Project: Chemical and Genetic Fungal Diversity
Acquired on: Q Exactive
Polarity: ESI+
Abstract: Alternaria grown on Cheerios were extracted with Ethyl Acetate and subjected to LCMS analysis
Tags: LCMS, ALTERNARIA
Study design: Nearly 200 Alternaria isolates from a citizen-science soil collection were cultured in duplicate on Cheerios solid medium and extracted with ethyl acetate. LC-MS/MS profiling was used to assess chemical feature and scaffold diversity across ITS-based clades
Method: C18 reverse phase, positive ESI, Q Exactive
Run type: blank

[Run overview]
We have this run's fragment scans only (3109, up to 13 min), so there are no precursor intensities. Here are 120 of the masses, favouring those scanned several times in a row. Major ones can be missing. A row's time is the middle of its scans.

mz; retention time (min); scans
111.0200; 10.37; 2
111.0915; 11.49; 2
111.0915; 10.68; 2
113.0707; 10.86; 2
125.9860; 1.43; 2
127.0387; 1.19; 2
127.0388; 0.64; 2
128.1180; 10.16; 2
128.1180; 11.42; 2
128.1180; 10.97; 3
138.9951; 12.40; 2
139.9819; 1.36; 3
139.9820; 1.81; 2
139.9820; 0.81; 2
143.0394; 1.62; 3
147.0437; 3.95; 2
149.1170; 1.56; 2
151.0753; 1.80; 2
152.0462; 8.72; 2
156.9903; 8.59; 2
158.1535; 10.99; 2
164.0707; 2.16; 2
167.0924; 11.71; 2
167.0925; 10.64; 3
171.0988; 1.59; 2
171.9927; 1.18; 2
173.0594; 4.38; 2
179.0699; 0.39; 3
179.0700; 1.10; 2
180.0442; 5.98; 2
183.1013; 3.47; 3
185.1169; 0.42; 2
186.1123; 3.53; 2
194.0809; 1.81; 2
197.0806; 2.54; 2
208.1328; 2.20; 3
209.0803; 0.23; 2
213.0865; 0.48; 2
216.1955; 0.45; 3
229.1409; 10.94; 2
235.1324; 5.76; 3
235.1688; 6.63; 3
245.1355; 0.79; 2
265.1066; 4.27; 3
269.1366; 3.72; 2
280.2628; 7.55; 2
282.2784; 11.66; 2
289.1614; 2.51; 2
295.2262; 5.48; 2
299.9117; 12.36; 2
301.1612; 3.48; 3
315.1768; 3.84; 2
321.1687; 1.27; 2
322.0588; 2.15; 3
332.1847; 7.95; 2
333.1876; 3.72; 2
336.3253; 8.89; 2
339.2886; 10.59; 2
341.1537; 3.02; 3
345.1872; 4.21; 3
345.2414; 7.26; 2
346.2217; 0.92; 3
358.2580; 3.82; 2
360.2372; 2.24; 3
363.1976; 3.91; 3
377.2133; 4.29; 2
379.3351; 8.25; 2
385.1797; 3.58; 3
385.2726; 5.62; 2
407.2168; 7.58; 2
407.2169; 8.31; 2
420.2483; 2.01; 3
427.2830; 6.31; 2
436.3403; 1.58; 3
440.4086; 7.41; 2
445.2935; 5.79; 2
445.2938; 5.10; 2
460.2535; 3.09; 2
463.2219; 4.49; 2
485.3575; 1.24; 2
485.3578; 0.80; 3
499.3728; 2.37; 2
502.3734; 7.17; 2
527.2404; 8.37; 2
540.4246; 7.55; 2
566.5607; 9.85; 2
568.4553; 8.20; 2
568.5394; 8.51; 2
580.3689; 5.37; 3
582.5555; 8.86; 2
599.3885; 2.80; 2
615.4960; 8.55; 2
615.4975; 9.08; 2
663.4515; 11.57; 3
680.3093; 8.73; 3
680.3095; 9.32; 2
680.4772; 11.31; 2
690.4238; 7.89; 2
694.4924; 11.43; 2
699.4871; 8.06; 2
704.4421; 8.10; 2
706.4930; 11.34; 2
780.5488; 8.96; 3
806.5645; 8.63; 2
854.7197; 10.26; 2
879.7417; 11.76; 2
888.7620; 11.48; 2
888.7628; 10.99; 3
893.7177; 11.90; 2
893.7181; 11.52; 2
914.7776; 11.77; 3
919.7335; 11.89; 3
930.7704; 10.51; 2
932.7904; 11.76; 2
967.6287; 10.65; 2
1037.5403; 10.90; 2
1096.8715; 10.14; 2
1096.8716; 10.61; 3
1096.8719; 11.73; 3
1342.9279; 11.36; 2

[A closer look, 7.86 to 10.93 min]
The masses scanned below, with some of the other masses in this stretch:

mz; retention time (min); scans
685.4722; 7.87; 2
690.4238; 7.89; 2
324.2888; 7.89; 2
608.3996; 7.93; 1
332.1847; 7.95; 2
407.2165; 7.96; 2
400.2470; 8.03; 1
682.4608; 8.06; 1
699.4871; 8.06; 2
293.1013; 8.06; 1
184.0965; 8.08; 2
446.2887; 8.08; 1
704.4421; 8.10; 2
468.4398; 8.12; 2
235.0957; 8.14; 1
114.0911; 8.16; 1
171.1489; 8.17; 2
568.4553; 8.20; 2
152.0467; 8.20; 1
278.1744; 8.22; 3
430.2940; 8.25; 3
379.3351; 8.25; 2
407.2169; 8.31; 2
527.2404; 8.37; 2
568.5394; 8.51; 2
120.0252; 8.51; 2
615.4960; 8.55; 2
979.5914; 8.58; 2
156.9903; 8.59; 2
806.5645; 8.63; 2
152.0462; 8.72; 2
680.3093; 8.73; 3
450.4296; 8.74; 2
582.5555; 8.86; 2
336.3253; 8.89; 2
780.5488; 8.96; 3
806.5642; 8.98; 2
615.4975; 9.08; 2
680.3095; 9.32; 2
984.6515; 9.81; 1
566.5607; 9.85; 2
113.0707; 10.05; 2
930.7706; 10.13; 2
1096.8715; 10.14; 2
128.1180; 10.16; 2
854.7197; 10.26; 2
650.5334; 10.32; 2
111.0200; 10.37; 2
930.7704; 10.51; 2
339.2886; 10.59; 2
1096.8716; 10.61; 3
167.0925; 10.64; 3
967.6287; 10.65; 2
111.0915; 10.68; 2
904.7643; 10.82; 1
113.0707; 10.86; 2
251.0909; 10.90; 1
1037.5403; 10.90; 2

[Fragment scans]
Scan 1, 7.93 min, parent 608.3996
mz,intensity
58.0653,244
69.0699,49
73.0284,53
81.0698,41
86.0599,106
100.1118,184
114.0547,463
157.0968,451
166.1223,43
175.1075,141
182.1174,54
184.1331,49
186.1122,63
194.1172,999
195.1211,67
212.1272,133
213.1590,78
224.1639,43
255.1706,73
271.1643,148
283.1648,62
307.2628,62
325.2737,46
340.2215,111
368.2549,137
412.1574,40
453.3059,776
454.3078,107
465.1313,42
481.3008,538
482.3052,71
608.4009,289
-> Likely formula C31H53N5O7 ([M+H]+, ion C31H54N5O7+).
Possible structures for C31H53N5O7 [M+H]+ (probability): CCC(C)C1NC(=O)C2CCCN2C(=O)C(C(C)CC)OC(=O)CCNC(=O)C(C)N(C)C(=O)C(C(C)CC)N(C)C1=O 7% | CCC(C)C1N=C(O)C2CCCN2C(=O)C(CC(C)C)OC(=O)CCN=C(O)C(C)N(C)C(=O)C(C(C)CC)N(C)C1=O 6% | none of these 87%
Peak assignments: 58.0653: C3H8N+ | 69.0699: C5H9+ | 73.0284: C3H5O2+ | 81.0698: C6H9+ | 86.0599: C4H8NO+ | 100.1118: C6H14N+ | 114.0547: C5H8NO2+ | 157.0968: C7H13N2O2+ | 166.1223: C10H16NO+ | 175.1075: C7H15N2O3+ | 182.1174: C10H16NO2+ | 184.1331: C10H18NO2+ | 186.1122: C9H16NO3+ | 194.1172: C11H16NO2+ | 212.1272: C11H18NO3+ | 213.1590: C11H21N2O2+ | 224.1639: C13H22NO2+ | 255.1706: C13H23N2O3+ | 271.1643: C13H23N2O4+ | 283.1648: C14H23N2O4+ | 307.2628: C20H35O2+ | 325.2737: C20H37O3+ | 340.2215: C17H30N3O4+ | 368.2549: C21H36O5+• | 453.3059: C23H41N4O5+ | 481.3008: C24H41N4O6+ | 608.4009: C31H54N5O7+ (precursor)

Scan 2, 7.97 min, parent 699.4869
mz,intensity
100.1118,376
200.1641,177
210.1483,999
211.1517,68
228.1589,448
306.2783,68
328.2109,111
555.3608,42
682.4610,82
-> Enniatin A, C36H63N3O9, [M+NH4]+, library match (level 2). SMILES C1(=O)OC(C(C)C)C(=O)N(C)C(C(C)CC)C(=O)OC(C(C)C)C(=O)N(C)C(C(C)CC)C(=O)OC(C(C)C)C(=O)N(C)C1C(C)CC A positional isomer or stereoisomer could give the same spectrum.
Peak assignments: 100.1118: C6H14N+ | 200.1641: C11H22NO2+ | 210.1483: C12H20NO2+ | 228.1589: C12H22NO3+ | 328.2109: C17H30NO5+ | 682.4610: C36H64N3O9+

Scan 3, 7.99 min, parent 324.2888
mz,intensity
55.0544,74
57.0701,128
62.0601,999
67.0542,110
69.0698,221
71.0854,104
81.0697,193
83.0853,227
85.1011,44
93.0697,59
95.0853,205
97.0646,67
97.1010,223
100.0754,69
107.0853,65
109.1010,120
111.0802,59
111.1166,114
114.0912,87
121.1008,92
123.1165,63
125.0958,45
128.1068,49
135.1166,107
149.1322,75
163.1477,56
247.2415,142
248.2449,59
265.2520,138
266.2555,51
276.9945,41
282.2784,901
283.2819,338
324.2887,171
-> Level 3: NAE 18:2 | C20H37NO2 | [M+H]+.
Peak assignments: 55.0544: C4H7+ | 57.0701: C4H9+ | 62.0601: C2H8NO+ | 67.0542: C5H7+ | 69.0698: C5H9+ | 71.0854: C5H11+ | 81.0697: C6H9+ | 83.0853: C6H11+ | 85.1011: C6H13+ | 93.0697: C7H9+ | 95.0853: C7H11+ | 97.0646: C6H9O+ | 97.1010: C7H13+ | 100.0754: C5H10NO+ | 107.0853: C8H11+ | 109.1010: C8H13+ | 111.0802: C7H11O+ | 111.1166: C8H15+ | 114.0912: C6H12NO+ | 121.1008: C9H13+ | 123.1165: C9H15+ | 125.0958: C8H13O+ | 128.1068: C7H14NO+ | 135.1166: C10H15+ | 149.1322: C11H17+ | 163.1477: C12H19+ | 247.2415: C18H31+ | 265.2520: C18H33O+ | 282.2784: C18H36NO+ | 324.2887: C20H38NO2+ (precursor)

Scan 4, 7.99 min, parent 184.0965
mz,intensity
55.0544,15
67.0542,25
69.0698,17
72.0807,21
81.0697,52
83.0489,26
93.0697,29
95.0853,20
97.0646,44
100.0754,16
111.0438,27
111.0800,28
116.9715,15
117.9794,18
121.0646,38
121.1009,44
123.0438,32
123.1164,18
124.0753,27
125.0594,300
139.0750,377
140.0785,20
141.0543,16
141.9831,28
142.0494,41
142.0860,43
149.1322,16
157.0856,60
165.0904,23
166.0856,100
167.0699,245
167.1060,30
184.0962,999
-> Ion formula C9H14NO3+; adduct and structure open.
Peak assignments: 55.0544: C4H7+ | 67.0542: C5H7+ | 69.0698: C5H9+ | 72.0807: C4H10N+ | 81.0697: C6H9+ | 83.0489: C5H7O+ | 93.0697: C7H9+ | 95.0853: C7H11+ | 97.0646: C6H9O+ | 100.0754: C5H10NO+ | 111.0438: C6H7O2+ | 111.0800: C7H11O+ | 121.0646: C8H9O+ | 123.0438: C7H7O2+ | 124.0753: C7H10NO+ | 125.0594: C7H9O2+ | 139.0750: C8H11O2+ | 141.0543: C7H9O3+ | 142.0494: C6H8NO3+ | 142.0860: C7H12NO2+ | 157.0856: C8H13O3+ | 166.0856: C9H12NO2+ | 167.0699: C9H11O3+ | 184.0962: C9H14NO3+ (precursor)

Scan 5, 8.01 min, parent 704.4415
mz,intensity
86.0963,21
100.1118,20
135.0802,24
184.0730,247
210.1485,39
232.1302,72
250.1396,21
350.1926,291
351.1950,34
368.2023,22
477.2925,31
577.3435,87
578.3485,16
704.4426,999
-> Appears at about the same time as scan 2, and the two masses fit one molecule, C36H63N3O9, as [M+NH4]+ there and [M+Na]+ here. Level 3: C36H63N3O9 | [M+Na]+ | Enniatin A or isomer | CCC(C)C1C(=O)OC(C(C)C)C(=O)N(C)C(C(C)CC)C(=O)OC(C(C)C)C(=O)N(C)C(C(C)CC)C(=O)OC(C(C)C)C(=O)N1C. (Peptidomimetics).
Peak assignments: 100.1118: C6H14N+ | 210.1485: C12H20NO2+ | 232.1302: C12H19NNaO2+ | 250.1396: C9H20N3O5+ | 368.2023: C14H30N3O8+ | 477.2925: C24H42N2NaO6+ | 577.3435: C29H50N2NaO8+ | 704.4426: C36H63N3NaO9+ (precursor)

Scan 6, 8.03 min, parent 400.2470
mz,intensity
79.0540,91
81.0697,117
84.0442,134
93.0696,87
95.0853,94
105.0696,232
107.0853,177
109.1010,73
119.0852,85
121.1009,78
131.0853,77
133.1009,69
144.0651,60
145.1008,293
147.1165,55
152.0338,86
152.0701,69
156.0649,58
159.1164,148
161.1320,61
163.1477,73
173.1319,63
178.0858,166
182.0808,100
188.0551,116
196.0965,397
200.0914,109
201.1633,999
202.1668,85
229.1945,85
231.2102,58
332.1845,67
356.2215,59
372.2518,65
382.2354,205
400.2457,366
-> Neutral formula C24H33NO4 ([M+H]+); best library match Altersetin, SMILES CC=CC=CC1C=CC2CC(C)CCC2C1(C)C(O)=C1C(=O)C(C(C)O)N=C1O. The isomer CC=CC=CC1C=CC2CC(C)CCC2C1(C)C(=O)c1c(O)[nH]c(C(C)O)c1O fits about as well.
Peak assignments: 79.0540: C6H7+ | 81.0697: C6H9+ | 84.0442: C4H6NO+ | 93.0696: C7H9+ | 95.0853: C7H11+ | 105.0696: C8H9+ | 107.0853: C8H11+ | 109.1010: C8H13+ | 119.0852: C9H11+ | 121.1009: C9H13+ | 131.0853: C10H11+ | 133.1009: C10H13+ | 145.1008: C11H13+ | 147.1165: C11H15+ | 152.0338: C7H6NO3+ | 152.0701: C8H10NO2+ | 156.0649: C7H10NO3+ | 159.1164: C12H15+ | 161.1320: C12H17+ | 163.1477: C12H19+ | 173.1319: C13H17+ | 178.0858: C10H12NO2+ | 182.0808: C9H12NO3+ | 196.0965: C10H14NO3+ | 201.1633: C15H21+ | 332.1845: C19H26NO4+ | 400.2457: C24H34NO4+ (precursor)

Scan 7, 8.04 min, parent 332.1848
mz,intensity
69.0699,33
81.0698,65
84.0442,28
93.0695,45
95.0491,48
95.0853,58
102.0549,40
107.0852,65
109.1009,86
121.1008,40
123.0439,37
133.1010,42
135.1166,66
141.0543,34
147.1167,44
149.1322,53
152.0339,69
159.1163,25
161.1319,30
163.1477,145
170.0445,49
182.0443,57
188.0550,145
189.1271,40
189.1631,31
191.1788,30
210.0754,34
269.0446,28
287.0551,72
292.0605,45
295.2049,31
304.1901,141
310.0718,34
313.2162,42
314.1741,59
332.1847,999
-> Ion formula C19H26NO4+; adduct and structure open.
Peak assignments: 69.0699: C5H9+ | 81.0698: C6H9+ | 84.0442: C4H6NO+ | 93.0695: C7H9+ | 95.0491: C6H7O+ | 95.0853: C7H11+ | 102.0549: C4H8NO2+ | 107.0852: C8H11+ | 109.1009: C8H13+ | 121.1008: C9H13+ | 123.0439: C7H7O2+ | 133.1010: C10H13+ | 135.1166: C10H15+ | 141.0543: C7H9O3+ | 147.1167: C11H15+ | 149.1322: C11H17+ | 152.0339: C7H6NO3+ | 159.1163: C12H15+ | 161.1319: C12H17+ | 163.1477: C12H19+ | 170.0445: C7H8NO4+ | 182.0443: C8H8NO4+ | 189.1271: C13H17O+ | 189.1631: C14H21+ | 191.1788: C14H23+ | 210.0754: C10H12NO4+ | 304.1901: C18H26NO3+ | 314.1741: C19H24NO3+ | 332.1847: C19H26NO4+ (precursor)

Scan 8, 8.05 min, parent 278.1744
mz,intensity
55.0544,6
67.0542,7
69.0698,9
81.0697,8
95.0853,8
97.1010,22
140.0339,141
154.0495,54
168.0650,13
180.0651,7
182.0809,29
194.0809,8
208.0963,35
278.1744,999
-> Likely formula C16H23NO3 ([M+H]+, ion C16H24NO3+).
Possible structures for C16H23NO3 [M+H]+ (probability): Cordypyridone B, C=CC1(C)CC(C)CC(C)C1c1c(O)ccn(O)c1=O 33% | CC1CC(C)C2c3c(ccn(O)c3=O)OC(C)C2(C)C1 16% | C=CCC1CC(C)CC(C)C1c1c(O)ccn(O)c1=O 12% | Hypocrellutin A, CC1CC(C)C2c3c(ccn(O)c3=O)OC(C)(C1)C2C 10% | none of these 29%
Peak assignments: 55.0544: C4H7+ | 67.0542: C5H7+ | 69.0698: C5H9+ | 81.0697: C6H9+ | 95.0853: C7H11+ | 97.1010: C7H13+ | 140.0339: C6H6NO3+ | 154.0495: C7H8NO3+ | 168.0650: C8H10NO3+ | 180.0651: C9H10NO3+ | 182.0809: C9H12NO3+ | 194.0809: C10H12NO3+ | 208.0963: C11H14NO3+ | 278.1744: C16H24NO3+ (precursor)

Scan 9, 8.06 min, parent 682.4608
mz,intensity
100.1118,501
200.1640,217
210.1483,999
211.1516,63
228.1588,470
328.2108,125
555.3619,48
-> Appears at about the same time as scan 2, and the two masses fit one molecule, C36H63N3O9, as [M+NH4]+ there and [M+H]+ here. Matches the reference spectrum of Enniatin A. Formula C36H63N3O9, ion [M+H]+, structure C(C)C(C)C1C(=O)OC(C(C)C)C(=O)N(C)C(C(C)CC)C(=O)OC(C(C)C)C(=O)N(C)C(C(C)CC)C(=O)OC(C(C)C)C(=O)N1C. A positional isomer or stereoisomer could give the same spectrum.
Peak assignments: 100.1118: C6H14N+ | 200.1640: C11H22NO2+ | 210.1483: C12H20NO2+ | 228.1588: C12H22NO3+ | 328.2108: C17H30NO5+ | 555.3619: C29H51N2O8+

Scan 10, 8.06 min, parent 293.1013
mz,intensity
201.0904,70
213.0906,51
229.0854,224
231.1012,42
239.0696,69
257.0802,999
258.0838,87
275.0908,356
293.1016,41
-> Tentative: Altenuene (C15H16O6, [M+H]+), COc1cc(O)c2c(c1)C1=CC(O)C(O)CC1(C)OC2=O, or a close isomer. Class: Organoheterocyclic compounds > Benzopyrans.
Peak assignments: 201.0904: C13H13O2+ | 213.0906: C14H13O2+ | 229.0854: C14H13O3+ | 231.1012: C14H15O3+ | 239.0696: C15H11O3+ | 257.0802: C15H13O4+ | 275.0908: C15H15O5+ | 293.1016: C15H17O6+ (precursor)

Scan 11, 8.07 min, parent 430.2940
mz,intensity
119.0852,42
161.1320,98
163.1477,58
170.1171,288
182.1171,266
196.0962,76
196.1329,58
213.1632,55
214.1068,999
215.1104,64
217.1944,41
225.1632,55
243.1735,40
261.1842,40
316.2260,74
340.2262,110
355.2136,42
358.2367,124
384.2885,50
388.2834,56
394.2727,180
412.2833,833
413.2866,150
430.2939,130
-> Level 2: C26H39NO4 | [M+H]+ | CCC(C)c1c(O)c(C(=O)C2C3C(C)CC(C)CC3C=CC2C2(C)OC2C)c(O)n1C.
Peak assignments: 119.0852: C9H11+ | 161.1320: C12H17+ | 163.1477: C12H19+ | 170.1171: C9H16NO2+ | 182.1171: C10H16NO2+ | 196.0962: C10H14NO3+ | 196.1329: C11H18NO2+ | 213.1632: C16H21+ | 214.1068: C10H16NO4+ | 217.1944: C16H25+ | 225.1632: C17H21+ | 243.1735: C17H23O+ | 261.1842: C17H25O2+ | 316.2260: C20H30NO2+ | 340.2262: C22H30NO2+ | 358.2367: C22H32NO3+ | 384.2885: C25H38NO2+ | 388.2834: C24H38NO3+ | 394.2727: C26H36NO2+ | 412.2833: C26H38NO3+ | 430.2939: C26H40NO4+ (precursor)

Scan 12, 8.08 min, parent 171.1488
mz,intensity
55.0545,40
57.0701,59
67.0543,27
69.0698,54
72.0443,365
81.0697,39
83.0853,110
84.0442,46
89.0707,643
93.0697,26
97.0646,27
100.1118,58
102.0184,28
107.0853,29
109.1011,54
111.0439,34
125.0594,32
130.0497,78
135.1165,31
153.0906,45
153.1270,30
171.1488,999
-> Likely formula C9H18N2O ([M+H]+, ion C9H19N2O+).
Possible structures for C9H18N2O [M+H]+ (probability): 3-Cyclohexyl-1,1-dimethylurea, CN(C)C(=O)NC1CCCCC1 14% | none of these 86%
Peak assignments: 55.0545: C4H7+ | 57.0701: C4H9+ | 67.0543: C5H7+ | 69.0698: C5H9+ | 72.0443: C3H6NO+ | 81.0697: C6H9+ | 83.0853: C6H11+ | 84.0442: C4H6NO+ | 89.0707: C3H9N2O+ | 93.0697: C7H9+ | 97.0646: C6H9O+ | 100.1118: C6H14N+ | 107.0853: C8H11+ | 109.1011: C8H13+ | 171.1488: C9H19N2O+ (precursor)

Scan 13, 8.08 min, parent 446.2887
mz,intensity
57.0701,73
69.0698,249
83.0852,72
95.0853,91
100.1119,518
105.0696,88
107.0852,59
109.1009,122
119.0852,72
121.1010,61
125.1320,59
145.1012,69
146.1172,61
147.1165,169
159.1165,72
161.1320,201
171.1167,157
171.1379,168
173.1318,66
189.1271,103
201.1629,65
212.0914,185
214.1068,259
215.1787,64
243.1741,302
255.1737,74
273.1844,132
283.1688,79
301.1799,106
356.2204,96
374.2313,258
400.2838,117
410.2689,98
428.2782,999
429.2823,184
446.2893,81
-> Ion formula C26H40NO5+; adduct and structure open.
Peak assignments: 57.0701: C4H9+ | 69.0698: C5H9+ | 83.0852: C6H11+ | 95.0853: C7H11+ | 100.1119: C6H14N+ | 105.0696: C8H9+ | 107.0852: C8H11+ | 109.1009: C8H13+ | 119.0852: C9H11+ | 121.1010: C9H13+ | 125.1320: C9H17+ | 145.1012: C11H13+ | 146.1172: C7H16NO2+ | 147.1165: C11H15+ | 159.1165: C12H15+ | 161.1320: C12H17+ | 171.1167: C13H15+ | 171.1379: C10H19O2+ | 173.1318: C13H17+ | 189.1271: C13H17O+ | 201.1629: C15H21+ | 212.0914: C10H14NO4+ | 214.1068: C10H16NO4+ | 215.1787: C16H23+ | 243.1741: C17H23O+ | 255.1737: C18H23O+ | 273.1844: C18H25O2+ | 283.1688: C19H23O2+ | 301.1799: C19H25O3+ | 356.2204: C22H30NO3+ | 374.2313: C22H32NO4+ | 400.2838: C25H38NO3+ | 410.2689: C26H36NO3+ | 428.2782: C26H38NO4+ | 446.2893: C26H40NO5+ (precursor)

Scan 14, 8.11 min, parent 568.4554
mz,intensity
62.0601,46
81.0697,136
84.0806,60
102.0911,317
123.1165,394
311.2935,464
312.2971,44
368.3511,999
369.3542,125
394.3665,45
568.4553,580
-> Likely formula C33H61NO6 ([M+H]+, ion C33H62NO6+). Likely class: Fatty Acyls.
Possible structures for C33H61NO6 [M+H]+ (probability): CCCCCCCCCCCCCCCCCC(=O)OCCN1C(C)(C)CC(OC(=O)CCC(=O)O)CC1(C)C (in silico) 22% | none of these 78%
Peak assignments: 62.0601: C2H8NO+ | 81.0697: C6H9+ | 84.0806: C5H10N+ | 102.0911: C5H12NO+ | 123.1165: C9H15+ | 311.2935: C20H39O2+ | 368.3511: C23H46NO2+ | 394.3665: C25H48NO2+ | 568.4553: C33H62NO6+ (precursor)

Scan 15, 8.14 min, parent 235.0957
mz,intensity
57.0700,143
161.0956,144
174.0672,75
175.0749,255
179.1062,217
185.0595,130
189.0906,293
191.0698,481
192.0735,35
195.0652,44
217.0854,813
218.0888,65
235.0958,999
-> Likely formula C13H14O4 ([M+H]+, ion C13H15O4+).
Peak assignments: 57.0700: C4H9+ | 161.0956: C11H13O+ | 175.0749: C11H11O2+ | 179.1062: C11H15O2+ | 185.0595: C12H9O2+ | 189.0906: C12H13O2+ | 191.0698: C11H11O3+ | 195.0652: C10H11O4+ | 217.0854: C13H13O3+ | 235.0958: C13H15O4+ (precursor)

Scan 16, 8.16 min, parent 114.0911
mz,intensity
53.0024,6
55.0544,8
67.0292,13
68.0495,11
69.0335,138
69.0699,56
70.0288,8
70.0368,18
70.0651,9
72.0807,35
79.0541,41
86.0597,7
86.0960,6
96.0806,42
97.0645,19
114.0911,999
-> Ion formula C6H12NO+; adduct and structure open.
Peak assignments: 53.0024: C3HO+ | 55.0544: C4H7+ | 68.0495: C4H6N+ | 69.0335: C4H5O+ | 69.0699: C5H9+ | 70.0288: C3H4NO+ | 70.0651: C4H8N+ | 72.0807: C4H10N+ | 79.0541: C6H7+ | 86.0597: C4H8NO+ | 86.0960: C5H12N+ | 96.0806: C6H10N+ | 97.0645: C6H9O+ | 114.0911: C6H12NO+ (precursor)

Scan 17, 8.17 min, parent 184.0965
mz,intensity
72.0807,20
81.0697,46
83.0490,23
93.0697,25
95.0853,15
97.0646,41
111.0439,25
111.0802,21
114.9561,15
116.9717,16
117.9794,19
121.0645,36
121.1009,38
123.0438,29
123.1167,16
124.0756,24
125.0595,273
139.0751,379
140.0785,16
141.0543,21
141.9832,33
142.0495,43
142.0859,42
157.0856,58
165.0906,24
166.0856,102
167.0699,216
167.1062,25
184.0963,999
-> Likely formula C9H13NO3 ([M+H]+, ion C9H14NO3+).
Possible structures for C9H13NO3 [M+H]+ (probability): 3-Aipta, CC(=O)C1=C(O)C(C(C)C)NC1=O 15% | none of these 85%
Peak assignments: 72.0807: C4H10N+ | 81.0697: C6H9+ | 83.0490: C5H7O+ | 93.0697: C7H9+ | 95.0853: C7H11+ | 97.0646: C6H9O+ | 111.0439: C6H7O2+ | 111.0802: C7H11O+ | 121.0645: C8H9O+ | 123.0438: C7H7O2+ | 124.0756: C7H10NO+ | 125.0595: C7H9O2+ | 139.0751: C8H11O2+ | 141.0543: C7H9O3+ | 142.0495: C6H8NO3+ | 142.0859: C7H12NO2+ | 157.0856: C8H13O3+ | 166.0856: C9H12NO2+ | 167.0699: C9H11O3+ | 184.0963: C9H14NO3+ (precursor)

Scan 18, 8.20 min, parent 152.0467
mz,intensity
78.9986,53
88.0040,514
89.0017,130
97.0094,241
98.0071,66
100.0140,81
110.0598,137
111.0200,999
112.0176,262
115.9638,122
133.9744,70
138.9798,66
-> Ion formula C6H11KNO+; adduct and structure open. This ion alone may not settle the call. Some main peaks are unassigned, so the spectrum may be mixed.

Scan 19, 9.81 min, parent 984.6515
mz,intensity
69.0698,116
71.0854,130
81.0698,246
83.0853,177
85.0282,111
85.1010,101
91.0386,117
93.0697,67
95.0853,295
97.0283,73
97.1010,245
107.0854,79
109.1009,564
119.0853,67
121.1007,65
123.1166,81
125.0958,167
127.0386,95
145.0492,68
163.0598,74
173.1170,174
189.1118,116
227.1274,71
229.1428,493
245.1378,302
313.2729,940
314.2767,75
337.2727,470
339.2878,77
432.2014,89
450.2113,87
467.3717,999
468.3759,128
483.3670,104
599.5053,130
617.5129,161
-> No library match. No formula scored well. By mass alone: 173.1170 C9H17O3+, 163.0598 C6H11O5+, 145.0492 C6H9O4+, 127.0386 C6H7O3+, 125.0958 C8H13O+, 123.1166 C9H15+, 121.1007 C9H13+, 119.0853 C9H11+, 109.1009 C8H13+, 107.0854 C8H11+, 97.1010 C7H13+, 97.0283 C5H5O2+, 95.0853 C7H11+, 93.0697 C7H9+, 91.0386 C3H7O3+, 85.1010 C6H13+, 85.0282 C4H5O2+, 83.0853 C6H11+, 81.0698 C6H9+, 71.0854 C5H11+, 69.0698 C5H9+.

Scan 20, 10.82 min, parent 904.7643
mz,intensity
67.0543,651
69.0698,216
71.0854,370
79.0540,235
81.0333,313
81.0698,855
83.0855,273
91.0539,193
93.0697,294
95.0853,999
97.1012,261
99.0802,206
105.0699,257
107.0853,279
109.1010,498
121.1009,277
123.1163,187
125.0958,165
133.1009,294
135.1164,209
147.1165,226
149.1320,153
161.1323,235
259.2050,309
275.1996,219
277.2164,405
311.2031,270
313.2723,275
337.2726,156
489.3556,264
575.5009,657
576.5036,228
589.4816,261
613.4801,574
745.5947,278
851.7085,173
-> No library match. No formula scored well. By mass alone: 161.1323 C12H17+, 149.1320 C11H17+, 147.1165 C11H15+, 135.1164 C10H15+, 133.1009 C10H13+, 125.0958 C8H13O+, 123.1163 C9H15+, 121.1009 C9H13+, 109.1010 C8H13+, 107.0853 C8H11+, 105.0699 C8H9+, 99.0802 C6H11O+, 97.1012 C7H13+, 95.0853 C7H11+, 93.0697 C7H9+, 91.0539 C7H7+, 83.0855 C6H11+, 81.0698 C6H9+, 81.0333 C5H5O+, 79.0540 C6H7+, 71.0854 C5H11+, 69.0698 C5H9+, 67.0543 C5H7+.

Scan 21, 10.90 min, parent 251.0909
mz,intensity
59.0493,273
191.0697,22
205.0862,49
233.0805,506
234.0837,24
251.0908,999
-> Likely Citrinin, CC1=C2C(=COC(C)C2C)C(=O)C(C(=O)O)=C1O (C13H14O5, [M+H]+).
Possible structures for C13H14O5 [M+H]+ (probability): Citrinin, CC1=C2C(=COC(C)C2C)C(=O)C(C(=O)O)=C1O 83% | none of these 17%
Peak assignments: 59.0493: C3H7O+ | 191.0697: C11H11O3+ | 205.0862: C12H13O3+ | 233.0805: C13H13O4+ | 251.0908: C13H15O5+ (precursor)

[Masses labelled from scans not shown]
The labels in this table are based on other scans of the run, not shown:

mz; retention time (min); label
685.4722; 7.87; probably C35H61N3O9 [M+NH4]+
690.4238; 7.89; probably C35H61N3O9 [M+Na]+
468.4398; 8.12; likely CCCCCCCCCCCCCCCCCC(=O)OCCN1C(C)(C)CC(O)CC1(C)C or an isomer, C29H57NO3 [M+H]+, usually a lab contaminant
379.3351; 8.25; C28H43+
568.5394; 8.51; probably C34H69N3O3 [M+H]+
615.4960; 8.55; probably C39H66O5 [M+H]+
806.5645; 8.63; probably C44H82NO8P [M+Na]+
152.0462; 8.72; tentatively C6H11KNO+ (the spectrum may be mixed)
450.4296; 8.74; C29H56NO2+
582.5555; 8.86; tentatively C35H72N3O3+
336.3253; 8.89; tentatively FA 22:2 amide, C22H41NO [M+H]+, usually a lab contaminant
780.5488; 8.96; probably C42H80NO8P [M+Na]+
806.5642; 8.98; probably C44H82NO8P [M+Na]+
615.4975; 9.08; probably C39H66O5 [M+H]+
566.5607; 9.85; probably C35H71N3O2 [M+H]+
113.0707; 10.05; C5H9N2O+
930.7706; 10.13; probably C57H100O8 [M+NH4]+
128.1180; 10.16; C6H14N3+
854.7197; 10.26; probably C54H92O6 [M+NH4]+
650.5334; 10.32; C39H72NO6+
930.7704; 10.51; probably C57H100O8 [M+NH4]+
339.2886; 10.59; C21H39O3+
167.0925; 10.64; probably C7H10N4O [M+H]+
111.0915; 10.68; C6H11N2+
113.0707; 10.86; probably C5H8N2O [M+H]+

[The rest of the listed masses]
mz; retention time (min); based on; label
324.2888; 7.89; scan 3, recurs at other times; NAE 18:2, C20H37NO2 [M+H]+ (perhaps background, or a peak's tail)
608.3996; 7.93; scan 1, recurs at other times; probably C31H53N5O7 [M+H]+ (perhaps background, or a peak's tail)
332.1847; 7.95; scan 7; C19H26NO4+
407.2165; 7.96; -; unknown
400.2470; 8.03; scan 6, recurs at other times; putatively Altersetin or an isomer, C24H33NO4 [M+H]+ (perhaps background, or a peak's tail)
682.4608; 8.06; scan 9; putatively Enniatin A or an isomer, C36H63N3O9 [M+H]+
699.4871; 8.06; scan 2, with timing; probably [M+NH4]+ of the molecule that gives 682.4608 (putatively Enniatin A or an isomer)
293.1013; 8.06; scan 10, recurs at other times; tentatively Altenuene or an isomer, C15H16O6 [M+H]+ (perhaps background, or a peak's tail)
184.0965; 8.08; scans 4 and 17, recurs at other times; probably C9H13NO3 [M+H]+ (perhaps background, or a peak's tail)
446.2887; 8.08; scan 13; C26H40NO5+
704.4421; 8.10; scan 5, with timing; probably [M+Na]+ of the molecule that gives 682.4608 (putatively Enniatin A or an isomer)
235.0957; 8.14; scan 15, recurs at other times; probably C13H14O4 [M+H]+ (perhaps background, or a peak's tail)
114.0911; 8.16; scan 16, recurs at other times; C6H12NO+ (perhaps background, or a peak's tail)
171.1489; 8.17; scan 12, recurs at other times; probably C9H18N2O [M+H]+ (perhaps background, or a peak's tail)
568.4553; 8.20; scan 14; probably C33H61NO6 [M+H]+
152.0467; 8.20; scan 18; probably C6H11KNO+ (the spectrum may be mixed)
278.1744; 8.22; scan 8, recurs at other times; probably C16H23NO3 [M+H]+ (perhaps background, or a peak's tail)
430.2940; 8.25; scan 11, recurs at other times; putatively CCC(C)c1c(O)c(C(=O)C2C3C(C)CC(C)CC3C=CC2C2(C)OC2C)c(O)n1C, C26H39NO4 [M+H]+ (perhaps background, or a peak's tail)
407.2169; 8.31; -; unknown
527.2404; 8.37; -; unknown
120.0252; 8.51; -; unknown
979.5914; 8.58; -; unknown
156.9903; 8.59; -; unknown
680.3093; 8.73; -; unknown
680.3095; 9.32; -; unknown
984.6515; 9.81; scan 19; unknown
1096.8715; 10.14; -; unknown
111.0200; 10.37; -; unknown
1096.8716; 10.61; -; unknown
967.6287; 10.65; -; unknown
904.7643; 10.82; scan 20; unknown
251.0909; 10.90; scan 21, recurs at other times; likely Citrinin, C13H14O5 [M+H]+ (perhaps background, or a peak's tail)
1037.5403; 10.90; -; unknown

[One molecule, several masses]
- At 8.06 min, 3 masses probably come from one molecule, putatively Enniatin A or an isomer (C36H63N3O9): 682.4608 [M+H]+, 704.4421 [M+Na]+ and 699.4871 [M+NH4]+.